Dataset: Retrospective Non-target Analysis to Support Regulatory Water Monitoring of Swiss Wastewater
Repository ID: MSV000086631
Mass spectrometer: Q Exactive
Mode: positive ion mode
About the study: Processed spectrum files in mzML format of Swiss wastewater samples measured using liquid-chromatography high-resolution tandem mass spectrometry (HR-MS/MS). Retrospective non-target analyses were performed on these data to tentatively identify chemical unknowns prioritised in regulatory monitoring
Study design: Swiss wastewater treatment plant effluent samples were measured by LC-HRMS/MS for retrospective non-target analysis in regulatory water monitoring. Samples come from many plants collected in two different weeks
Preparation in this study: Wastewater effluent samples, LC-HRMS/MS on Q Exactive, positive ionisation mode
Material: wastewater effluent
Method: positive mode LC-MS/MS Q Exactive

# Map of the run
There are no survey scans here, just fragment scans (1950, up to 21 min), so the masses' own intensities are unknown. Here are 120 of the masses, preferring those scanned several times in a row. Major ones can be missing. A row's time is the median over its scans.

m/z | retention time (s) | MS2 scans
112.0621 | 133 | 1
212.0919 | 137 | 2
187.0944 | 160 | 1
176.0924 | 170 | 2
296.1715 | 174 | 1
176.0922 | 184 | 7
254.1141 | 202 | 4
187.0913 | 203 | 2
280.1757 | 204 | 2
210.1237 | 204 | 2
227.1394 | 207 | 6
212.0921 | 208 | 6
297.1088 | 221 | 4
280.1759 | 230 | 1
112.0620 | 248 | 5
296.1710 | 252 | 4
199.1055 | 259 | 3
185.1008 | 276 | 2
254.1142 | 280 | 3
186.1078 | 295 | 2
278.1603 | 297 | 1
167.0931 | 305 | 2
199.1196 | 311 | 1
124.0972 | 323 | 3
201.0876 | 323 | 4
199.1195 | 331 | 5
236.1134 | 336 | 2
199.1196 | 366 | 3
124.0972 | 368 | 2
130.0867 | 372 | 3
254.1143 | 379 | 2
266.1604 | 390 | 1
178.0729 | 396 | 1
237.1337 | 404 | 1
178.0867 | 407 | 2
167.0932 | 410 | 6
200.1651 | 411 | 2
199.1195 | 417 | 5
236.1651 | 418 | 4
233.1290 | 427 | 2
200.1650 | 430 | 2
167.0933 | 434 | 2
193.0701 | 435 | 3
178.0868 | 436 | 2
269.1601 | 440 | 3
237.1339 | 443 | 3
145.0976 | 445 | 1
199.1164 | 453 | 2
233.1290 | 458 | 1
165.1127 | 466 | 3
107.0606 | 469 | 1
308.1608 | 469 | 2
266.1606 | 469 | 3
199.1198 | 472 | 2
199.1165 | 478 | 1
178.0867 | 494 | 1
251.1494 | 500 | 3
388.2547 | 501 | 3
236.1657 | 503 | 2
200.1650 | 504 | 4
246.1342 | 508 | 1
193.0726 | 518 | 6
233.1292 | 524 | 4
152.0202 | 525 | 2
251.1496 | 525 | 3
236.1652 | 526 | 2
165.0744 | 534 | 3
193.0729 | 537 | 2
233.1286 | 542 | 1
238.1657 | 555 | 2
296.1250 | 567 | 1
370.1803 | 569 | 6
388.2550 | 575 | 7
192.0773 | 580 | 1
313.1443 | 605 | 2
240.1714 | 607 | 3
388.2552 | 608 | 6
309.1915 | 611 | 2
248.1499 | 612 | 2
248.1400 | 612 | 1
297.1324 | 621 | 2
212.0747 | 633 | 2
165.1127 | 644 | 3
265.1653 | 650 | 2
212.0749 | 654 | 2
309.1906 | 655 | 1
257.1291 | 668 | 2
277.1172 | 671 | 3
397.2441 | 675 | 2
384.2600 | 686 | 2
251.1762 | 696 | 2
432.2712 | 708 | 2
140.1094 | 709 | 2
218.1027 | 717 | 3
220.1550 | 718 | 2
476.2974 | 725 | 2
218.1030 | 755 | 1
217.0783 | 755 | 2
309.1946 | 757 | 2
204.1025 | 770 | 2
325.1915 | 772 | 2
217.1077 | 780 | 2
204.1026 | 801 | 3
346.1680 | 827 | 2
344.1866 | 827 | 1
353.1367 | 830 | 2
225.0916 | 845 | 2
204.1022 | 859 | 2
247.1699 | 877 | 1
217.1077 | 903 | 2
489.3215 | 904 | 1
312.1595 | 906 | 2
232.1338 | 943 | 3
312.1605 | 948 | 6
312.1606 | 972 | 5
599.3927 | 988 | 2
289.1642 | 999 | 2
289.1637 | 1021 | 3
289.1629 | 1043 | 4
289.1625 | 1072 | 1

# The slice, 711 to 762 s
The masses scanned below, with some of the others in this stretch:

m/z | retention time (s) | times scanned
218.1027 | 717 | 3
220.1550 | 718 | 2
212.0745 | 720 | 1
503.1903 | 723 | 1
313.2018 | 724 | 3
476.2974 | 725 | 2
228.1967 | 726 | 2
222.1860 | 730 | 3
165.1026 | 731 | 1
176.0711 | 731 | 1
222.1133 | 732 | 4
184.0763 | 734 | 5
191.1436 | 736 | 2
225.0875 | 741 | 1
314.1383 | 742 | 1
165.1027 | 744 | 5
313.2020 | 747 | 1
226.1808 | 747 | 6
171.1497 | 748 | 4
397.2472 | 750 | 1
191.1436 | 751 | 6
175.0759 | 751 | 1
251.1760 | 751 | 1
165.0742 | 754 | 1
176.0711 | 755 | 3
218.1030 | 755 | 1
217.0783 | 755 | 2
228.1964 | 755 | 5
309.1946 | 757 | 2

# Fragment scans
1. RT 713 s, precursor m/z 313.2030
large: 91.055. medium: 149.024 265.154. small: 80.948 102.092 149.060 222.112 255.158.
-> Low-mass fragments fit 102.092 C5H12NO+, 91.055 C7H7+. Possible markers: 91.055 (benzyl or tropylium).

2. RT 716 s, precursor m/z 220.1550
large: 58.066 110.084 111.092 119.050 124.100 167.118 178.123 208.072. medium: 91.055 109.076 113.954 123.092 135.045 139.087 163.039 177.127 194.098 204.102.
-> Low-mass fragments fit 123.092 C7H11N2+, 111.092 C6H11N2+, 109.076 C6H9N2+, 58.066 C3H8N+.

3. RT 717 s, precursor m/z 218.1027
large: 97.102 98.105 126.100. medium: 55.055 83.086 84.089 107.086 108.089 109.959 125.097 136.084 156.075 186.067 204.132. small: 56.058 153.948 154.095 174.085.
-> Low-mass fragments fit 83.086 C6H11+, 55.055 C4H7+.

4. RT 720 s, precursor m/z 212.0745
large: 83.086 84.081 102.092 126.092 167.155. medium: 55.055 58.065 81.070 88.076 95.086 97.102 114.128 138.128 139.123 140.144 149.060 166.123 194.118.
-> Ion formula probably C10H14NO2S+. The call may need more than this one scan.
Annotated peaks:
- 55.055 = C4H7+
- 58.065 = C3H8N+
- 81.070 = C6H9+
- 83.086 = C6H11+
- 84.081 = C5H10N+
- 88.076 = C4H10NO+
- 95.086 = C7H11+
- 97.102 = C7H13+
- 126.092 = C7H12NO+ (loss of C3H2OS)
- 149.060 = C9H9O2+ (loss of CH5NS)
Chance of each structure for C10H13NO2S [M+H]+:
- 47% 1-(benzenesulfonyl)pyrrolidine, O=S(=O)(c1ccccc1)N1CCCC1
- 53% something else

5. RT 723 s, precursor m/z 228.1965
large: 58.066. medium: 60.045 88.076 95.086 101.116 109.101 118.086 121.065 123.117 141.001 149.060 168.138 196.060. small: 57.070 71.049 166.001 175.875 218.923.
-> Ion formula probably C13H26NO2+.
Annotated peaks:
- 57.070 = C4H9+
- 58.066 = C3H8N+
- 60.045 = C2H6NO+
- 71.049 = C4H7O+
- 88.076 = C4H10NO+
- 95.086 = C7H11+
- 109.101 = C8H13+
- 118.086 = C5H12NO2+
- 121.065 = C8H9O+
- 123.117 = C9H15+
- 168.138 = C10H18NO+ (loss of C3H8O)

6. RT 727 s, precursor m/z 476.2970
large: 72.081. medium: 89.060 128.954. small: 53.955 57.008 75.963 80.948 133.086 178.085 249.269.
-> Low-mass fragments fit 89.060 C4H9O2+, 72.081 C4H10N+.

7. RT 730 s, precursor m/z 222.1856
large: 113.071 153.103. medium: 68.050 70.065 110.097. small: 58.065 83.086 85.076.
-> C14H24NO+; most likely C14H23NO as [M+H]+. No structure assigned. Some main peaks are unassigned, so the spectrum may be mixed.

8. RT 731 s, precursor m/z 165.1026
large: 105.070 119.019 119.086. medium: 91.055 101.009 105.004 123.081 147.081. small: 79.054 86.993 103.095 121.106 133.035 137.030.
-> Composition C9H13N2O+; not identified further.

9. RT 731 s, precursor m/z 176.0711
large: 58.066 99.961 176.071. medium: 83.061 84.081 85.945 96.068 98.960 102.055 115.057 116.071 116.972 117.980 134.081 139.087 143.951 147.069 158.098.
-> Ion formula probably C10H10NO2+. The call may need more than this one scan.

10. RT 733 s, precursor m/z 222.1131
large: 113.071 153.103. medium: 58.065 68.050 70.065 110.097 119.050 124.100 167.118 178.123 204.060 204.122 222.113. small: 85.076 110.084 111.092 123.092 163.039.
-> Ion formula probably C12H16NO3+. The call may need more than this one scan. Some main peaks are unassigned, so the spectrum may be mixed.

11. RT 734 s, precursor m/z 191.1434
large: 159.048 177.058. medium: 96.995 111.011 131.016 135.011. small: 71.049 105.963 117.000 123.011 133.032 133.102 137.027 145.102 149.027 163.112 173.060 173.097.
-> Ion formula probably C13H19O+. Some main peaks are unassigned, so the spectrum may be mixed.

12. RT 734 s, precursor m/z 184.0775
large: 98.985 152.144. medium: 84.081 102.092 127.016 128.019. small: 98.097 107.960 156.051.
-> Low-mass fragments fit 84.081 C5H10N+.

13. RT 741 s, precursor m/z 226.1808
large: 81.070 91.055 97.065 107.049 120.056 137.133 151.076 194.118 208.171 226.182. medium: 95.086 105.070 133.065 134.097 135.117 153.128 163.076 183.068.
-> Composition C13H24NO2+; not identified further. A better scan would help confirm this.
Annotated peaks:
- 81.070 = C6H9+
- 91.055 = C7H7+
- 95.086 = C7H11+
- 97.065 = C6H9O+
- 105.070 = C8H9+
- 107.049 = C7H7O+
- 135.117 = C10H15+ (loss of C3H9NO2)
- 137.133 = C10H17+ (loss of C3H7NO2)
- 153.128 = C10H17O+ (loss of C3H7NO)
- 208.171 = C13H22NO+ (loss of H2O)
- 226.182 = precursor

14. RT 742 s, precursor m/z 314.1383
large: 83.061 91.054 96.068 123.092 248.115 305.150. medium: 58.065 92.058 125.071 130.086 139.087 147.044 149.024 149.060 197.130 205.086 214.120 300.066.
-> Low-mass fragments fit 139.087 C7H11N2O+, 125.071 C6H9N2O+, 123.092 C7H11N2+, 91.054 C7H7+, 83.061 C4H7N2+, 58.065 C3H8N+. Possible markers: 91.054 (benzyl or tropylium).

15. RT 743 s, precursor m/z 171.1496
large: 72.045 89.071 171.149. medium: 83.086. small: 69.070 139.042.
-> Tentatively 3-Cyclohexyl-1,1-dimethylurea, CN(C)C(=O)NC1CCCCC1 (C9H18N2O, [M+H]+).
Annotated peaks:
- 69.070 = C5H9+
- 72.045 = C3H6NO+ (loss of C6H13N)
- 83.086 = C6H11+ (loss of C3H8N2O)
- 89.071 = C3H9N2O+ (loss of C6H10)
- 171.149 = precursor
Chance of each structure for C9H18N2O [M+H]+:
- 64% 3-Cyclohexyl-1,1-dimethylurea, CN(C)C(=O)NC1CCCCC1
- 36% something else

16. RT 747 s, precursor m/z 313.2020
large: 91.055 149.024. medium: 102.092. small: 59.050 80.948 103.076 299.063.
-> Low-mass fragments fit 102.092 C5H12NO+, 91.055 C7H7+, 59.050 C3H7O+. Possible markers: 91.055 (benzyl or tropylium).

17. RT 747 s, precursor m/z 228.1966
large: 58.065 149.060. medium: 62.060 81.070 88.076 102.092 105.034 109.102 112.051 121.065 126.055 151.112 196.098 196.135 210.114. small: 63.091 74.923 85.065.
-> Composition C13H26NO2+; not identified further.
Annotated peaks:
- 58.065 = C3H8N+
- 62.060 = C2H8NO+
- 81.070 = C6H9+
- 85.065 = C5H9O+
- 88.076 = C4H10NO+
- 102.092 = C5H12NO+
- 109.102 = C8H13+
- 121.065 = C8H9O+
- 151.112 = C10H15O+

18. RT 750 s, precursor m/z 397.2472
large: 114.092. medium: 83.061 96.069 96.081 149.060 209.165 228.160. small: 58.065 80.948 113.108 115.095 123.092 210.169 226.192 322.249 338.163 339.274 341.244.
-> Low-mass fragments fit 123.092 C7H11N2+, 114.092 C6H12NO+, 113.108 C6H13N2+, 96.081 C6H10N+, 83.061 C4H7N2+.

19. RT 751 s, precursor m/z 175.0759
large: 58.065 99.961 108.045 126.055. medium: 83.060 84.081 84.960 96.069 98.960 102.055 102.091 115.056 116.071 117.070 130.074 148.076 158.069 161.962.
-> Low-mass fragments fit 117.070 C9H9+, 108.045 C6H6NO+, 102.091 C5H12NO+, 84.081 C5H10N+, 83.060 C4H7N2+, 58.065 C3H8N+. Possible markers: 84.081 (lysine or pipecolate immonium).

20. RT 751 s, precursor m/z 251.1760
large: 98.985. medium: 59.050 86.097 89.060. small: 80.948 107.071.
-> Ion formula probably C14H23N2O2+. The call may need more than this one scan. Some main peaks are unassigned, so the spectrum may be mixed.

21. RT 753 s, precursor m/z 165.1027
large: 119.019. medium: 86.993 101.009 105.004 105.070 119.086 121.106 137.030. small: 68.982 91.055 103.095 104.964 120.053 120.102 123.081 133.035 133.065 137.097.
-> Composition C9H13N2O+; not identified further. A better scan would help confirm this. Some main peaks are unassigned, so the spectrum may be mixed.

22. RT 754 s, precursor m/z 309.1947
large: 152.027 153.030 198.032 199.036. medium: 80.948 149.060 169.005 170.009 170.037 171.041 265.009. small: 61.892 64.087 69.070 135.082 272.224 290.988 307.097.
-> Low-mass fragments fit 153.030 C6H5N2O3+, 69.070 C5H9+.

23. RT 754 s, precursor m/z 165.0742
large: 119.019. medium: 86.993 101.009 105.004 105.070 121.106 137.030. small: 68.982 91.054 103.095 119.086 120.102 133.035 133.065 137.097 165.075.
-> Low-mass fragments fit 119.086 C9H11+, 105.070 C8H9+, 91.054 C7H7+.

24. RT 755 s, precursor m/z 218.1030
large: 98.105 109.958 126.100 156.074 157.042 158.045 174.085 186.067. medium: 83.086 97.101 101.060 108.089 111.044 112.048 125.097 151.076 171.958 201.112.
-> Low-mass fragments fit 158.045 C6H8NO4+, 151.076 C9H11O2+, 111.044 C6H7O2+, 101.060 C5H9O2+, 83.086 C6H11+.

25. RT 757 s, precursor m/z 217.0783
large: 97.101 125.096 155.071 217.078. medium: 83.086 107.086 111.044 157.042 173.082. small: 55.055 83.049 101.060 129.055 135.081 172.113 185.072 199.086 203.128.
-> Ion formula probably C13H14OP+. The call may need more than this one scan.

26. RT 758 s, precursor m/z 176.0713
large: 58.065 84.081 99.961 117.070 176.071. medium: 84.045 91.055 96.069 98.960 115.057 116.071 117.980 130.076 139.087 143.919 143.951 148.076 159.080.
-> Composition C10H10NO2+; not identified further.

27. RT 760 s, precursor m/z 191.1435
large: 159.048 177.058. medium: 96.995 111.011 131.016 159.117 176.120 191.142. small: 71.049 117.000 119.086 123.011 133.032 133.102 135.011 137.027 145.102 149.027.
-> Ion formula probably C13H19O+. Some main peaks are unassigned, so the spectrum may be mixed.

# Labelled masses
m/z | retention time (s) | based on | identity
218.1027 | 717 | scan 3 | unknown
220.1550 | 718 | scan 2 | unknown
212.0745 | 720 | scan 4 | tentatively C10H14NO2S+
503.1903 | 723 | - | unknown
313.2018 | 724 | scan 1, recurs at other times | unknown (perhaps background, or a peak's tail)
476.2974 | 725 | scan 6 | unknown
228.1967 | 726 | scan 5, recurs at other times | tentatively C13H26NO2+ (perhaps background, or a peak's tail)
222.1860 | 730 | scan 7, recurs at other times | probably C14H23NO [M+H]+ (the spectrum may be mixed) (perhaps background, or a peak's tail)
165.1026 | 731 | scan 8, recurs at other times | probably C9H13N2O+ (perhaps background, or a peak's tail)
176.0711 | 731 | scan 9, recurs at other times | tentatively C10H10NO2+ (perhaps background, or a peak's tail)
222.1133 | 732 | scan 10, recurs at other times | tentatively C12H16NO3+ (the spectrum may be mixed) (perhaps background, or a peak's tail)
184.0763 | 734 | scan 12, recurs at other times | unknown (perhaps background, or a peak's tail)
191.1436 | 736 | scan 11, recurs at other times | tentatively C13H19O+ (the spectrum may be mixed) (perhaps background, or a peak's tail)
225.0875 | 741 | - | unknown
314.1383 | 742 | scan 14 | unknown
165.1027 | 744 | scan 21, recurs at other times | probably C9H13N2O+ (the spectrum may be mixed) (perhaps background, or a peak's tail)
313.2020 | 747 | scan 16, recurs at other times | unknown (perhaps background, or a peak's tail)
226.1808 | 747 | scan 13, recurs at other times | probably C13H24NO2+ (perhaps background, or a peak's tail)
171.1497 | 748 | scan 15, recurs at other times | tentatively 3-Cyclohexyl-1,1-dimethylurea, C9H18N2O [M+H]+ (perhaps background, or a peak's tail)
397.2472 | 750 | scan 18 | unknown
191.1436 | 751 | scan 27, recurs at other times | tentatively C13H19O+ (the spectrum may be mixed) (perhaps background, or a peak's tail)
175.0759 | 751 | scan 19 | unknown
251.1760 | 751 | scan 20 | tentatively C14H23N2O2+ (the spectrum may be mixed)
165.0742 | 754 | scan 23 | unknown
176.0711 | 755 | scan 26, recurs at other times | probably C10H10NO2+ (perhaps background, or a peak's tail)
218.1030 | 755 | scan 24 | unknown
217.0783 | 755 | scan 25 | tentatively C13H14OP+
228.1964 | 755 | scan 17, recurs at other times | C13H26NO2+ (perhaps background, or a peak's tail)
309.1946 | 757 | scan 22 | unknown